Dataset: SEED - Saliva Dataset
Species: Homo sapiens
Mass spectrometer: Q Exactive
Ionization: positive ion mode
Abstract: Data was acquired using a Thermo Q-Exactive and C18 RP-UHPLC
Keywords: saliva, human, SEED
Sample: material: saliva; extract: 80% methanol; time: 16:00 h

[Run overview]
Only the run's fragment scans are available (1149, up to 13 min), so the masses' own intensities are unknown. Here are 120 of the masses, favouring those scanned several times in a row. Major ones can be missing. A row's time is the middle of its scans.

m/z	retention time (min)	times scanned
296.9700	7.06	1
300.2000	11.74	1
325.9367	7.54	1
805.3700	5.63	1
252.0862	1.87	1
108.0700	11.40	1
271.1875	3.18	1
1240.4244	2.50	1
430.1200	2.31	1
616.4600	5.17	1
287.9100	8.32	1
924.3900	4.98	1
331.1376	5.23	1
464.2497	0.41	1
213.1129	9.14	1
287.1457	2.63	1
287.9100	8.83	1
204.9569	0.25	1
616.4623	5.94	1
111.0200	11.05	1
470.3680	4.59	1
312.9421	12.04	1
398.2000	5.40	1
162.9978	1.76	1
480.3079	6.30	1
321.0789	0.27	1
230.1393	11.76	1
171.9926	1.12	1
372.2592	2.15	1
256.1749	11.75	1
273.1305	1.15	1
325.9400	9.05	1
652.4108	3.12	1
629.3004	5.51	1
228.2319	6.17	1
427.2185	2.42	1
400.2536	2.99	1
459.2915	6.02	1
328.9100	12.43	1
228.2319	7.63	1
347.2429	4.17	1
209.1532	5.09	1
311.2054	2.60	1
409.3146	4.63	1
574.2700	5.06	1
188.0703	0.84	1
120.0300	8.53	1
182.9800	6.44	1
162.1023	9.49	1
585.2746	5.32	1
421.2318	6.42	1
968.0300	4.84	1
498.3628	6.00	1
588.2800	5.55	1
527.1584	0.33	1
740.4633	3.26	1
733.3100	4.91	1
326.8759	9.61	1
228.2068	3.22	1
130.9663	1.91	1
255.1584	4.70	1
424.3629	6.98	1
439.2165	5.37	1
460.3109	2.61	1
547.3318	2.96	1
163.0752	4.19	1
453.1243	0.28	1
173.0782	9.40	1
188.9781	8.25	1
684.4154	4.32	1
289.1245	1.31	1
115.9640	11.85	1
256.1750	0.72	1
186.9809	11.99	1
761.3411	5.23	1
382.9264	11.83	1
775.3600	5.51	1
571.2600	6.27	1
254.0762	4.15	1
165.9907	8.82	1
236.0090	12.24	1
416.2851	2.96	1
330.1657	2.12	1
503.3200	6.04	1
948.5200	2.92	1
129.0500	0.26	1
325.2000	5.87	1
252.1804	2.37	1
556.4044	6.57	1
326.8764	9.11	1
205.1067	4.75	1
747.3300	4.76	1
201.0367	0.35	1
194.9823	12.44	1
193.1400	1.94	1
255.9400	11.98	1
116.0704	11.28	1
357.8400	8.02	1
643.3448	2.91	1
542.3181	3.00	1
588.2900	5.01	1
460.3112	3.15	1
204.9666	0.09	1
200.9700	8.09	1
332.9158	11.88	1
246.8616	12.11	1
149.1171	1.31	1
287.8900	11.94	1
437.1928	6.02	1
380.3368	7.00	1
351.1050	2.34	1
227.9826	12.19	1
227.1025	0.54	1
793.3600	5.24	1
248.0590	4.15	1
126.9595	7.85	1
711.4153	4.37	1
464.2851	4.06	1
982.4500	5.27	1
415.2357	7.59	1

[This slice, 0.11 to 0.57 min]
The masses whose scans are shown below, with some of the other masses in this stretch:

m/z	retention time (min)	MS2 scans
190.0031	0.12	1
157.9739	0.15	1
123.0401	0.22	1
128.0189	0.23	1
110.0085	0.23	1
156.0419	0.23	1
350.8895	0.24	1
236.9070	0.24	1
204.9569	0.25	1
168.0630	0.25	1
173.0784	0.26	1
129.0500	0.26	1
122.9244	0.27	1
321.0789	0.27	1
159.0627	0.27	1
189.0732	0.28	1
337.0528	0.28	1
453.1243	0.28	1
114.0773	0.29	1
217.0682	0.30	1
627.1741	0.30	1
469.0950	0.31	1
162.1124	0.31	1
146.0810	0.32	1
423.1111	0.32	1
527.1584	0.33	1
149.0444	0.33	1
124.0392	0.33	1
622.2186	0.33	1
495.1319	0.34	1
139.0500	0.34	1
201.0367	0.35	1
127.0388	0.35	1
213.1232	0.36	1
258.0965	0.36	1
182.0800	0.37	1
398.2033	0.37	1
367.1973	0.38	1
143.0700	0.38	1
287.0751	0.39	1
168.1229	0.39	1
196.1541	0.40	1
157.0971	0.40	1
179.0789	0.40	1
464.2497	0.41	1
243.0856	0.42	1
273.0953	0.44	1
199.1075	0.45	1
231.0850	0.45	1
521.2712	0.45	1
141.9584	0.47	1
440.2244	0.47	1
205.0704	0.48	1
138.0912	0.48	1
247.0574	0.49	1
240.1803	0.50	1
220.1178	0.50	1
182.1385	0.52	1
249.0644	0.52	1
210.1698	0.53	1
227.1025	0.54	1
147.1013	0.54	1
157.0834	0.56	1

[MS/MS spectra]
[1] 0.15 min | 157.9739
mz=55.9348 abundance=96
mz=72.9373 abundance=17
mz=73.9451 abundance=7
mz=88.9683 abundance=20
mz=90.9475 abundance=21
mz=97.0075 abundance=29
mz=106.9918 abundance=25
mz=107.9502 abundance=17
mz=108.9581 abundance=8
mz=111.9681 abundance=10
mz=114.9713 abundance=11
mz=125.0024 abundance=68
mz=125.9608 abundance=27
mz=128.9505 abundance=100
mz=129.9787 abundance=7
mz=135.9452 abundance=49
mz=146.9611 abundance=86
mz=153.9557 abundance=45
Reads as inorganic or metal-containing ion.

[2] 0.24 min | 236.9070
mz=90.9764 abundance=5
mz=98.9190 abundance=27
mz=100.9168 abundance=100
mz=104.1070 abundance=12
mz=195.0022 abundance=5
Reads as inorganic or metal-containing ion.

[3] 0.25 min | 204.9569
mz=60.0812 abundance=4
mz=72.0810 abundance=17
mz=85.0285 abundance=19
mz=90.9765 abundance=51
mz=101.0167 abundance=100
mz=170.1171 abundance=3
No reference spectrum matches. No confident formula.

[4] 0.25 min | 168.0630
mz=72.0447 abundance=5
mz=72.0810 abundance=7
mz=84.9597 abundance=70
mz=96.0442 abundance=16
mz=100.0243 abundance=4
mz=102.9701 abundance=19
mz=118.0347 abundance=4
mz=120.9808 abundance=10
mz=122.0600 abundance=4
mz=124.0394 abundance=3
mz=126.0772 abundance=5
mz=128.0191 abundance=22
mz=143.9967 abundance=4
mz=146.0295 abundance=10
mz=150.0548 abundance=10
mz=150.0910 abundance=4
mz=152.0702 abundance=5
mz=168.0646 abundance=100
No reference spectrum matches. No confident formula. Small ions: 96.0442 C5H6NO+, 72.0810 C4H10N+, 72.0447 C3H6NO+.

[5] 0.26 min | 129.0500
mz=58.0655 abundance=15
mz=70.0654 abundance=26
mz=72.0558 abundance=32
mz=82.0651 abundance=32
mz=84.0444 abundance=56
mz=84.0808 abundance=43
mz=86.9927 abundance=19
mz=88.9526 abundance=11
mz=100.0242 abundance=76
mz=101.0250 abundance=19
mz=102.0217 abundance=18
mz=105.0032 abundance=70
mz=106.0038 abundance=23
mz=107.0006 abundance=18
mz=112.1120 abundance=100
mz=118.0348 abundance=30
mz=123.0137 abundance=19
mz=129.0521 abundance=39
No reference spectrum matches. No confident formula. Small ions: 82.0651 C5H8N+, 70.0654 C4H8N+. Possible markers: 70.0654 (proline immonium).

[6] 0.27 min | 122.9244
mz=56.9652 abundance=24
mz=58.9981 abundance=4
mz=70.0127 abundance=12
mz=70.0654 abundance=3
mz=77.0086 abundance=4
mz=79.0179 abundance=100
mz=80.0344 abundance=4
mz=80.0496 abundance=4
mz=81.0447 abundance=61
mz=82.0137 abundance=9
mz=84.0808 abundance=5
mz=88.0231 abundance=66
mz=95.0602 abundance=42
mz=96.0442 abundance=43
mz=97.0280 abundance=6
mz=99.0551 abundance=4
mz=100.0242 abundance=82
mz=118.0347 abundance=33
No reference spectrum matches. No confident formula.

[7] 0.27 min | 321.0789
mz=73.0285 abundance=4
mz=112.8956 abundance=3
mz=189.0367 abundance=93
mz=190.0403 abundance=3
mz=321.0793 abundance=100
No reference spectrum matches. Candidate ion formulas, none certain: C10H18NaO10+, score 0.65. If right, neutral C10H18O10, [M+Na]+. Under C10H18NaO10+: assigned ions: 189.0367 C5H10NaO6+, 73.0285 C3H5O2+. Neutral losses: C5H8O4 to 189.0367.

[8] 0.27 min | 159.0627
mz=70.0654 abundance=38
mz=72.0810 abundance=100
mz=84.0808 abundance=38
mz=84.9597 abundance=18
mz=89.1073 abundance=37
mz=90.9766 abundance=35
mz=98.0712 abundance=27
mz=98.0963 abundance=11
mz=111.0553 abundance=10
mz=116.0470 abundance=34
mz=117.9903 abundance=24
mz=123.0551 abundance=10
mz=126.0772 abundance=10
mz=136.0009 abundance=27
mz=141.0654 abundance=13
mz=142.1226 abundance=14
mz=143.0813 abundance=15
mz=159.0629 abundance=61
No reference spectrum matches. No confident formula. Small ions: 111.0553 C5H7N2O+, 98.0712 C4H8N3+.

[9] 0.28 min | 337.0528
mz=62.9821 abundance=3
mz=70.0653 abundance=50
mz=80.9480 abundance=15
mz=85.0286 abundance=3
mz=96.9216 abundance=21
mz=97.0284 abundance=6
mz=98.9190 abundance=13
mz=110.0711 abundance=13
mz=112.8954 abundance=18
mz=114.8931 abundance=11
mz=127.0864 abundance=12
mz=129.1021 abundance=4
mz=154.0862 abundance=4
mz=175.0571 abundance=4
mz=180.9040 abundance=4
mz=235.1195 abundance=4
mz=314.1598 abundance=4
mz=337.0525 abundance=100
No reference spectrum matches. No confident formula. Small ions: 129.1021 C6H13N2O+, 127.0864 C6H11N2O+, 110.0711 C5H8N3+, 97.0284 C5H5O2+, 85.0286 C4H5O2+, 70.0653 C4H8N+. Possible markers: 110.0711 (histidine immonium), 70.0653 (proline immonium).

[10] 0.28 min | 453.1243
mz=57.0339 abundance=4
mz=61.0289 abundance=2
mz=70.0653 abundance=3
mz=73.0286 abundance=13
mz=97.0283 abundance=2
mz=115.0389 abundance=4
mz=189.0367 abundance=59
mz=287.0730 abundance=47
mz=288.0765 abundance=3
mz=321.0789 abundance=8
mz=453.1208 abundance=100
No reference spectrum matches. Candidate ion formulas, none certain: C21H26ClN2O5S+, score 0.25; C20H26N2O6PS+, score 0.18. Small ions: 115.0389 C5H7O3+, 73.0286 C3H5O2+, 70.0653 C4H8N+, 57.0339 C3H5O+.

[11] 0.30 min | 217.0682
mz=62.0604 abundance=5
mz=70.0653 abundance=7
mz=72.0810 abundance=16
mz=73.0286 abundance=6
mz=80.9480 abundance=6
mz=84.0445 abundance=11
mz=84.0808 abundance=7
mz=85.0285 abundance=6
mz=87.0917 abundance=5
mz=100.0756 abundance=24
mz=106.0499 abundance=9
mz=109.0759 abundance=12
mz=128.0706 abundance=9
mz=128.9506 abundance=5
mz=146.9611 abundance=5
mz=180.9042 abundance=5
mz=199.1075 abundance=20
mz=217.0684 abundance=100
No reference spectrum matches. No confident formula. Small ions: 109.0759 C6H9N2+, 106.0499 C3H8NO3+, 84.0445 C4H6NO+, 73.0286 C3H5O2+, 70.0653 C4H8N+, 62.0604 C2H8NO+. Possible markers: 84.0445 (glutamate or glutamine fragment), 70.0653 (proline immonium).

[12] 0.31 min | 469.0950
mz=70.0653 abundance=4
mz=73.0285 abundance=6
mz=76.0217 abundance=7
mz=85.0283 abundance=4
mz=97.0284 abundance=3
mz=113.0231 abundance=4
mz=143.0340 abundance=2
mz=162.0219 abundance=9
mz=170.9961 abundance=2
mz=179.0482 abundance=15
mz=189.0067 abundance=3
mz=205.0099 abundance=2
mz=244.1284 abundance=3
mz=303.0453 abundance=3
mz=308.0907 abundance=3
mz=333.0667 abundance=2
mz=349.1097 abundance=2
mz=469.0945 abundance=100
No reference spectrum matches. No confident formula. Small ions: 143.0340 C6H7O4+, 113.0231 C5H5O3+, 97.0284 C5H5O2+, 85.0283 C4H5O2+, 73.0285 C3H5O2+, 70.0653 C4H8N+. Possible markers: 70.0653 (proline immonium).

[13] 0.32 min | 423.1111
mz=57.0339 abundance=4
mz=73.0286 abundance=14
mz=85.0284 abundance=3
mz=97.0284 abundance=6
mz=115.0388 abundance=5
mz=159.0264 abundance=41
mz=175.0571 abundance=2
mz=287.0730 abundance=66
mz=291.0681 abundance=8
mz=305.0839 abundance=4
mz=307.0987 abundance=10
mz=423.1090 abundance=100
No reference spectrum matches. Candidate ion formulas, none certain: C20H23O8S+, score 0.13; C21H19N4O4S+, score 0.11. Neutral losses: C5H8O4 to 291.0681. Small ions: 115.0388 C5H7O3+, 97.0284 C5H5O2+, 85.0284 C4H5O2+, 73.0286 C3H5O2+, 57.0339 C3H5O+.

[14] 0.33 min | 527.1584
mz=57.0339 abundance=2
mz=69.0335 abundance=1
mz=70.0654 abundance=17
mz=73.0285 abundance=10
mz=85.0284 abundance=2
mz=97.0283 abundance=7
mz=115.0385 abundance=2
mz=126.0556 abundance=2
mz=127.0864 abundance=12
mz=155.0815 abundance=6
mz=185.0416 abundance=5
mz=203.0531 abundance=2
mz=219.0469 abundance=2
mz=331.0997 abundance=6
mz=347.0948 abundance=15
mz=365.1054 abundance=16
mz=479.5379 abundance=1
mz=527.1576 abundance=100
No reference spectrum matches. No confident formula. Neutral losses: C6H10O5 to 365.1054, C6H12O6 to 347.0948, C12H20O10 to 203.0531. Small ions: 155.0815 C7H11N2O2+, 127.0864 C6H11N2O+, 115.0385 C5H7O3+, 97.0283 C5H5O2+, 85.0284 C4H5O2+, 73.0285 C3H5O2+, 70.0654 C4H8N+, 69.0335 C4H5O+, 57.0339 C3H5O+. Possible markers: 70.0654 (proline immonium).

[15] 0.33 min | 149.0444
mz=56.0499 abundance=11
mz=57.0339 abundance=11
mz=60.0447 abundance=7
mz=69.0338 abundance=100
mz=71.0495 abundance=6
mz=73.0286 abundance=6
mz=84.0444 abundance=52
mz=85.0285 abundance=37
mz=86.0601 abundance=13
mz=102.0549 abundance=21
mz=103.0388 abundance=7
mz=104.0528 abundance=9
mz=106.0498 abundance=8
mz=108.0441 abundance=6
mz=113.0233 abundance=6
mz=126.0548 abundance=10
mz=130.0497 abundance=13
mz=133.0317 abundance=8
Ion C5H9O5+, likely [M+H]+ of C5H8O5; structure open.
Peak formulas, by exact mass:
- 57.0339 = C3H5O+ loss of C2H4O4
- 69.0338 = C4H5O+ loss of CH4O4
- 71.0495 = C4H7O+ loss of CH2O4
- 73.0286 = C3H5O2+ loss of C2H4O3
- 85.0285 = C4H5O2+ loss of CH2O2 + H2O
- 103.0388 = C4H7O3+ loss of CH2O2
- 113.0233 = C5H5O3+ loss of 2 H2O
Ranked candidates for C5H8O5 [M+H]+:
- Xylono-1,5-lactone, O=C1OCC(O)C(O)C1O: 20%
- Ribono-1,4-lactone, O=C1OC(CO)C(O)C1O: 11%
- apionolactone, O=C1OCC(O)(CO)C1O: 6%
- 2-dehydro-3-deoxy-arabinonic acid, O=C(O)C(=O)CC(O)CO: 6%
- other: 57%

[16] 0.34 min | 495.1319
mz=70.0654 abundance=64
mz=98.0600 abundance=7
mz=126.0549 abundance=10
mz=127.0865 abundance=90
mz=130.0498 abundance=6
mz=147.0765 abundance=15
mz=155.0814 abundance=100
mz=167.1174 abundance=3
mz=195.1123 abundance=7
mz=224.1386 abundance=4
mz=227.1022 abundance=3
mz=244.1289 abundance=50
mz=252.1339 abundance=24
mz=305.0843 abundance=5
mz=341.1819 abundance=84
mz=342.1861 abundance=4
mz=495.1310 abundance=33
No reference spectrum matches. No confident formula. Small ions: 155.0814 C7H11N2O2+, 147.0765 C5H11N2O3+, 130.0498 C5H8NO3+, 127.0865 C6H11N2O+, 126.0549 C6H8NO2+, 98.0600 C5H8NO+, 70.0654 C4H8N+. Possible markers: 70.0654 (proline immonium).

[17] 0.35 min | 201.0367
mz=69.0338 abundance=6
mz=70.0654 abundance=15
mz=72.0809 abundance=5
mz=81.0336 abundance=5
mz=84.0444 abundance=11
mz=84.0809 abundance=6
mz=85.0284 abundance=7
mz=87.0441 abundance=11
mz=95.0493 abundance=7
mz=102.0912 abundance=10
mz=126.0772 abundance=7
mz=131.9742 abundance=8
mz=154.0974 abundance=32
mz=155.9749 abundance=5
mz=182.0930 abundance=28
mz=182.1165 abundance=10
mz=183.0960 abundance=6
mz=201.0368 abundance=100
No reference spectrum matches. No confident formula. Small ions: 87.0441 C4H7O2+, 85.0284 C4H5O2+, 69.0338 C4H5O+.

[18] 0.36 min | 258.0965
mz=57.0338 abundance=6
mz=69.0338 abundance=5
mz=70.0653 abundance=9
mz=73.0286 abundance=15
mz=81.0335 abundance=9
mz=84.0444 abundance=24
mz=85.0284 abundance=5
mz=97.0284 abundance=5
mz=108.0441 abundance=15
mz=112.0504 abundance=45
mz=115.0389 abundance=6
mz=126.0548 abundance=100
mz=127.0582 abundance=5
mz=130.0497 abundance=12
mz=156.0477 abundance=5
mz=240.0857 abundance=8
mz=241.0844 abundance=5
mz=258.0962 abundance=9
Best ion formula, uncertain: C11H16NO6+.
Peak formulas, by exact mass:
- 57.0338 = C3H5O+
- 69.0338 = C4H5O+ loss of C7H11NO5
- 70.0653 = C4H8N+ loss of C7H8O6
- 73.0286 = C3H5O2+ loss of C8H11NO4
- 81.0335 = C5H5O+ loss of C6H11NO5
- 84.0444 = C4H6NO+ loss of C7H10O5
- 85.0284 = C4H5O2+ loss of C7H11NO4
- 97.0284 = C5H5O2+ loss of C6H11NO4
- 108.0441 = C6H6NO+ loss of C5H10O5
- 115.0389 = C5H7O3+ loss of C6H9NO3
- 126.0548 = C6H8NO2+ loss of C5H8O4
- 130.0497 = C5H8NO3+ loss of C6H8O3
- 240.0857 = C11H14NO5+ loss of H2O
- 258.0962 = precursor
Ranked candidates for C11H15NO6 [M+H]+:
- Cc1c(O)c(=O)ccn1C1OC(CO)C(O)C1O: 20%
- O=C(O)C1=CN(C2OC(CO)C(O)C2O)CC=C1: 17%
- O=C(O)C1=CC=CN(C2OC(CO)C(O)C2O)C1: 5%
- other: 58%

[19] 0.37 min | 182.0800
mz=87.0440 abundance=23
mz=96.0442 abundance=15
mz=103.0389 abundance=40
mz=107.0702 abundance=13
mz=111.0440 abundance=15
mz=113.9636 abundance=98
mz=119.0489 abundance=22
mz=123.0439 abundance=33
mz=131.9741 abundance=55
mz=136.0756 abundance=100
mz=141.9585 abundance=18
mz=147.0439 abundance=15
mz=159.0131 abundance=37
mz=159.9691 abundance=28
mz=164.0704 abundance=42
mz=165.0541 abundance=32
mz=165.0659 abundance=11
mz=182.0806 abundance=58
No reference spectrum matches. No confident formula. Neutral losses: NH3 to 165.0541, H2O to 164.0704, H2O + NH3 to 147.0439, CH2O2 to 136.0756. Small ions: 136.0756 C8H10NO+, 123.0439 C7H7O2+, 111.0440 C6H7O2+, 107.0702 C4H11O3+, 103.0389 C4H7O3+, 96.0442 C5H6NO+, 87.0440 C4H7O2+. Possible markers: 136.0756 (tyrosine immonium).

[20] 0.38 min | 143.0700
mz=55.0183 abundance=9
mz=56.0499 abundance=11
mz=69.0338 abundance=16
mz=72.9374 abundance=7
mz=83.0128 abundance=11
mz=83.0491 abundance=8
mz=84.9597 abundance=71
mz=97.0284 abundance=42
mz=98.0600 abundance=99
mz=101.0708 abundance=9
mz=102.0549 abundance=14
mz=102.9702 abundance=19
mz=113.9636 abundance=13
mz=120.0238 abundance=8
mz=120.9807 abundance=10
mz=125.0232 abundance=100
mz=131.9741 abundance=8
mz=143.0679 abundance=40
Best ion formula, uncertain: C7H11O3+. This ion alone may not settle the call. Much of the strong signal is not assigned to this ion.

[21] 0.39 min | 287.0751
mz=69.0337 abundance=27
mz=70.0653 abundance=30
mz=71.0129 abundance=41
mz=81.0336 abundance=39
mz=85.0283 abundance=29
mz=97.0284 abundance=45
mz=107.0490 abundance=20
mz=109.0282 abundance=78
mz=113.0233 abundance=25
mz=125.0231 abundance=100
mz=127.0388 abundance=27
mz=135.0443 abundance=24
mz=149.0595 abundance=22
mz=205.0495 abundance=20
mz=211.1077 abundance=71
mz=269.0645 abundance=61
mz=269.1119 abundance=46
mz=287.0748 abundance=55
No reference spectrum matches. No confident formula. Neutral losses: H2O to 269.0645, C6H10O5 to 125.0231. Small ions: 127.0388 C6H7O3+, 125.0231 C6H5O3+, 113.0233 C5H5O3+, 109.0282 C6H5O2+, 107.0490 C7H7O+, 97.0284 C5H5O2+, 85.0283 C4H5O2+, 81.0336 C5H5O+, 71.0129 C3H3O2+, 70.0653 C4H8N+, 69.0337 C4H5O+. Possible markers: 70.0653 (proline immonium).

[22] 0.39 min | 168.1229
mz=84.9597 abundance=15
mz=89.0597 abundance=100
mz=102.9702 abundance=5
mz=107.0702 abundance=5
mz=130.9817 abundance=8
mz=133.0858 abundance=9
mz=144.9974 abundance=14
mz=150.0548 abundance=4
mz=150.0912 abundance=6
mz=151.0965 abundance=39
Likely Triethylene glycol, OCCOCCOCCO (C6H14O4, [M+NH4]+). Likely class: Organooxygen compounds.
Peak formulas, by exact mass:
- 89.0597 = C4H9O2+ (*CCOCCO)
- 107.0702 = C4H11O3+ (*OCCOCCO)
- 133.0858 = C6H13O3+ loss of H2O + NH3
- 151.0965 = C6H15O4+ loss of NH3
Ranked candidates for C6H14O4 [M+NH4]+:
- Triethylene glycol, OCCOCCOCCO: 79%
- other: 21%

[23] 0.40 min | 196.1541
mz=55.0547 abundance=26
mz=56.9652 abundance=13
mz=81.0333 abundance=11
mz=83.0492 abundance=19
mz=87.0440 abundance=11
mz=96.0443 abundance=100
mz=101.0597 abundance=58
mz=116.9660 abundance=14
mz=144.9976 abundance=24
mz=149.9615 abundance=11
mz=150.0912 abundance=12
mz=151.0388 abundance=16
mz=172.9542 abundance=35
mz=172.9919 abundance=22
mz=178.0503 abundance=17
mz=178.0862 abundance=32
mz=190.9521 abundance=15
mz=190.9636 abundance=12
Best ion formula, uncertain: C8H22NO4+. This ion alone may not settle the call.

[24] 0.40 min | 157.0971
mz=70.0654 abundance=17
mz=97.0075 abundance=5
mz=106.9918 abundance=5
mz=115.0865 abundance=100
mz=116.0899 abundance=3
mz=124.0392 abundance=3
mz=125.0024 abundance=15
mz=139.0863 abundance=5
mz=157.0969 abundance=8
Ion C7H13N2O2+, likely [M+H]+ of C7H12N2O2; structure open.
Peak formulas, by exact mass:
- 70.0654 = C4H8N+ loss of C3H5NO2
- 115.0865 = C5H11N2O+ loss of C2H2O
- 139.0863 = C7H11N2O+ loss of H2O
- 157.0969 = precursor

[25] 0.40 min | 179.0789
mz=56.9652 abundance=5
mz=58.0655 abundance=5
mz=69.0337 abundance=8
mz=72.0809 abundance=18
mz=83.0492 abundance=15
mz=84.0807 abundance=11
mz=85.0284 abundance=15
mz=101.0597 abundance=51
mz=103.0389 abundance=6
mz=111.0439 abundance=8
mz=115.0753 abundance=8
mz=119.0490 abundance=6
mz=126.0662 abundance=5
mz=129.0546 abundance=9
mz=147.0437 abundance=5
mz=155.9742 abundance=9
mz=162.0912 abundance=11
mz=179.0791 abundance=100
Comes out with scan 24, and the two masses fit one molecule, C7H12N2O2, as [M+H]+ there and [M+Na]+ here. From this scan alone: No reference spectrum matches. No confident formula. Small ions: 126.0662 C5H8N3O+, 115.0753 C6H11O2+, 111.0439 C6H7O2+, 103.0389 C4H7O3+, 101.0597 C5H9O2+, 85.0284 C4H5O2+, 84.0807 C5H10N+, 83.0492 C5H7O+, 72.0809 C4H10N+, 69.0337 C4H5O+, 58.0655 C3H8N+. Possible markers: 84.0807 (lysine or pipecolate immonium).

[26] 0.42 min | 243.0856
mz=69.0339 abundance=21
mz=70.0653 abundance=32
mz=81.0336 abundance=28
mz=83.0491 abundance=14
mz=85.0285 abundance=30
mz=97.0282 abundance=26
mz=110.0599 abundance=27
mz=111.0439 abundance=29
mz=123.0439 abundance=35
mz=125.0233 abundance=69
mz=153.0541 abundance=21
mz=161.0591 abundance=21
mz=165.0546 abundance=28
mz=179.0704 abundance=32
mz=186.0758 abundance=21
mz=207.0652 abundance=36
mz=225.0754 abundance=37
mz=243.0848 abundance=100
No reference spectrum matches. No confident formula. Neutral losses: H2O to 225.0754, 2 H2O to 207.0652, CH2O2 + H2O to 179.0704, C5H8O4 to 111.0439. Small ions: 153.0541 C8H9O3+, 125.0233 C6H5O3+, 123.0439 C7H7O2+, 111.0439 C6H7O2+, 110.0599 C6H8NO+, 97.0282 C5H5O2+, 85.0285 C4H5O2+, 83.0491 C5H7O+, 81.0336 C5H5O+, 70.0653 C4H8N+, 69.0339 C4H5O+. Possible markers: 70.0653 (proline immonium).

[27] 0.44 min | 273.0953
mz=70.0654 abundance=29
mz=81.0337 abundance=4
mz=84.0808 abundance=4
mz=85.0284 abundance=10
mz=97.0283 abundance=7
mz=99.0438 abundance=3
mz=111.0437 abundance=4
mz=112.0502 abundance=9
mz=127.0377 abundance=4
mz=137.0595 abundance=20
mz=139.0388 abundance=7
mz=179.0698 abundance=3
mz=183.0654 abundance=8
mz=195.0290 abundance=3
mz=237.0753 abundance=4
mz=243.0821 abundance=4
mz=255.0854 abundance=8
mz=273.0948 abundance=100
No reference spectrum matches. Candidate ion formulas, none certain: C11H14N4NaO3+, score 0.18. Neutral losses: H2O to 255.0854, 2 H2O to 237.0753, C6H10O4 to 127.0377, C6H10O5 to 111.0437. Small ions: 139.0388 C7H7O3+, 112.0502 C4H6N3O+, 111.0437 C6H7O2+, 99.0438 C5H7O2+, 97.0283 C5H5O2+, 85.0284 C4H5O2+, 84.0808 C5H10N+, 81.0337 C5H5O+, 70.0654 C4H8N+. Possible markers: 70.0654 (proline immonium).

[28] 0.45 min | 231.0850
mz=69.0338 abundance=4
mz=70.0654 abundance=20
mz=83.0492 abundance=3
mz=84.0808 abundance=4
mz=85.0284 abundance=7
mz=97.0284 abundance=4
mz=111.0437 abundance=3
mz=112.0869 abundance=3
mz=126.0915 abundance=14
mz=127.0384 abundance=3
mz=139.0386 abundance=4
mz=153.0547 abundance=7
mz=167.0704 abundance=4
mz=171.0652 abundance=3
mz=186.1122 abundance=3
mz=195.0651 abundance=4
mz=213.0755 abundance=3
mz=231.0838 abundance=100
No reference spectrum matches. Candidate ion formulas, none certain: C9H12N4NaO2+, score 0.11. Neutral losses: H2O to 213.0755, 2 H2O to 195.0651, C2H4O2 to 171.0652, C6H10O4 to 85.0284. Small ions: 171.0652 C8H11O4+, 167.0704 C9H11O3+, 153.0547 C8H9O3+, 139.0386 C7H7O3+, 126.0915 C7H12NO+, 112.0869 C5H10N3+, 111.0437 C6H7O2+, 97.0284 C5H5O2+, 85.0284 C4H5O2+, 84.0808 C5H10N+, 83.0492 C5H7O+, 70.0654 C4H8N+, 69.0338 C4H5O+. Possible markers: 84.0808 (lysine or pipecolate immonium), 70.0654 (proline immonium).

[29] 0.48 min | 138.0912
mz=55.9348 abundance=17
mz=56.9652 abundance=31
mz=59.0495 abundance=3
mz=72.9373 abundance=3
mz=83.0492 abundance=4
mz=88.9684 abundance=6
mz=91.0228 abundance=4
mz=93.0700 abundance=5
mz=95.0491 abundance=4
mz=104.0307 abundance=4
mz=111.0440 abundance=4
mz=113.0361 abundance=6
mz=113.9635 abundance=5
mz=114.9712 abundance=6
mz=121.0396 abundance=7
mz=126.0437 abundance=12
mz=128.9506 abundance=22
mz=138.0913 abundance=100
Ion formula C8H12NO+; adduct and structure open. A better scan would help confirm this.

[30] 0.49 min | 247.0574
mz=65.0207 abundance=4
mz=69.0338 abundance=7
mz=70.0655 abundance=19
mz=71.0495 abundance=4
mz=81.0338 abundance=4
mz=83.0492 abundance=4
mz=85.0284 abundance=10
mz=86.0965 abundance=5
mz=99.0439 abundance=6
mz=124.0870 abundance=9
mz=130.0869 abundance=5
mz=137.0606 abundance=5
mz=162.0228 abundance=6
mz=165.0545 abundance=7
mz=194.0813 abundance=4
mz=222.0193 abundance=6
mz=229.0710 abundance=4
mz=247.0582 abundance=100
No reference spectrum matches. No confident formula. Small ions: 124.0870 C6H10N3+, 99.0439 C5H7O2+, 86.0965 C5H12N+, 85.0284 C4H5O2+, 83.0492 C5H7O+, 81.0338 C5H5O+, 71.0495 C4H7O+, 69.0338 C4H5O+. Possible markers: 86.0965 (leucine or isoleucine immonium).

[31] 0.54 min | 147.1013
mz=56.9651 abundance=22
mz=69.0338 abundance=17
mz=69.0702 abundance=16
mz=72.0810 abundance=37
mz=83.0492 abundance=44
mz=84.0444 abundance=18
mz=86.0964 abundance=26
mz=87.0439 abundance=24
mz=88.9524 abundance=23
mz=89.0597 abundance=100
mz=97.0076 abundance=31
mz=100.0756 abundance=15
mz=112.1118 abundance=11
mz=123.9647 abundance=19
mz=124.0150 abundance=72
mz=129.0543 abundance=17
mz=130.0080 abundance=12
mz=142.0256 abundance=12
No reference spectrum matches. No confident formula. Small ions: 112.1118 C7H14N+, 100.0756 C5H10NO+, 89.0597 C4H9O2+, 87.0439 C4H7O2+, 86.0964 C5H12N+, 72.0810 C4H10N+, 69.0702 C5H9+. Possible markers: 89.0597 (polyethylene glycol unit), 86.0964 (leucine or isoleucine immonium).

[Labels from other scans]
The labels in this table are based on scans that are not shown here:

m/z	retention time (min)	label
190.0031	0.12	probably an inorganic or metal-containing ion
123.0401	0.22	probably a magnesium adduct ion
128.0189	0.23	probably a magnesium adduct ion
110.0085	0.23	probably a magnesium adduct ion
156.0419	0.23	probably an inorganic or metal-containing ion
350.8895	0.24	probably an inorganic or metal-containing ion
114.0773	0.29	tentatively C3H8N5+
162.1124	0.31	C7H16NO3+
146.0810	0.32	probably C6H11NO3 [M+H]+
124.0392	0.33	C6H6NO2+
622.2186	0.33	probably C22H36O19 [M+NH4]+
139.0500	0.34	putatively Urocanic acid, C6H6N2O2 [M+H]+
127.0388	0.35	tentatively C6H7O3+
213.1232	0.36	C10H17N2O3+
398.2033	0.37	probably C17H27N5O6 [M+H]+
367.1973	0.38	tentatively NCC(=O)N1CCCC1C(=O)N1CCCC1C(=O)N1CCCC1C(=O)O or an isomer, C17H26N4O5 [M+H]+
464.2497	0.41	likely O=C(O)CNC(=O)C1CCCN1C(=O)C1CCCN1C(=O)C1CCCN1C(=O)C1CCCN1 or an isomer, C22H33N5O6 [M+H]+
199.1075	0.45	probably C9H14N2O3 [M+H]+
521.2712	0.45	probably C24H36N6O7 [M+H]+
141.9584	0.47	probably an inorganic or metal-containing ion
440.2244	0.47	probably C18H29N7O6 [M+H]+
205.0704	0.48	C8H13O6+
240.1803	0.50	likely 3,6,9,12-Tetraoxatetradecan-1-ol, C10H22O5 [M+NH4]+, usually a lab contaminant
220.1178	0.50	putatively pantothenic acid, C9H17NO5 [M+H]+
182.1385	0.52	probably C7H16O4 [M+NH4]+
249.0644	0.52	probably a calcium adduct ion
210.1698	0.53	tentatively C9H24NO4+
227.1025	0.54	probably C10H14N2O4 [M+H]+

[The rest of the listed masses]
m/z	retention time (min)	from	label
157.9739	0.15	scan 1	probably an inorganic or metal-containing ion
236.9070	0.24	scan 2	probably an inorganic or metal-containing ion
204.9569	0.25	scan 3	not assigned
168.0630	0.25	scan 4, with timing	probably [M+Na]+ of the molecule that gives 146.0810 (C6H11NO3)
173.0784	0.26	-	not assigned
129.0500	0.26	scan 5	not assigned
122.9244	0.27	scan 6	not assigned
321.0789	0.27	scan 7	not assigned
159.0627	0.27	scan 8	not assigned
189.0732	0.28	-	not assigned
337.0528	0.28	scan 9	not assigned
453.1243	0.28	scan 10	not assigned
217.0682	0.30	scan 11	not assigned
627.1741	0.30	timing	probably [M+Na]+ of the molecule that gives 622.2186 (C22H36O19)
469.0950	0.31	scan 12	not assigned
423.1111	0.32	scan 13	not assigned
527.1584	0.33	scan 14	not assigned
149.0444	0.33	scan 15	probably C5H8O5 [M+H]+
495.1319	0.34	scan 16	not assigned
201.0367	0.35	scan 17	not assigned
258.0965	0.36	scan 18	tentatively C11H16NO6+
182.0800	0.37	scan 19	not assigned
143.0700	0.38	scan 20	tentatively C7H11O3+ (the spectrum may be mixed)
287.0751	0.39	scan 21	not assigned
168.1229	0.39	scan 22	likely Triethylene glycol, C6H14O4 [M+NH4]+, usually a lab contaminant
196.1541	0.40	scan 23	tentatively C8H22NO4+
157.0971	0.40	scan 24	probably C7H12N2O2 [M+H]+
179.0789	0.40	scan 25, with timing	probably [M+Na]+ of the molecule that gives 157.0971 (C7H12N2O2)
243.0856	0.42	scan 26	not assigned
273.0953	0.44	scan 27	not assigned
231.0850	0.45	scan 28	not assigned
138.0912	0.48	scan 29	probably C8H12NO+
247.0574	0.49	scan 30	not assigned
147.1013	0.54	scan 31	not assigned
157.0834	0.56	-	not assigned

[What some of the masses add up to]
- At 0.32 min, 2 masses probably come from one molecule, C6H11NO3: 146.0810 [M+H]+ and 168.0630 [M+Na]+.
- At 0.33 min, 2 masses probably come from one molecule, C22H36O19: 622.2186 [M+NH4]+ and 627.1741 [M+Na]+.
- At 0.40 min, 2 masses probably come from one molecule, C7H12N2O2: 157.0971 [M+H]+ and 179.0789 [M+Na]+.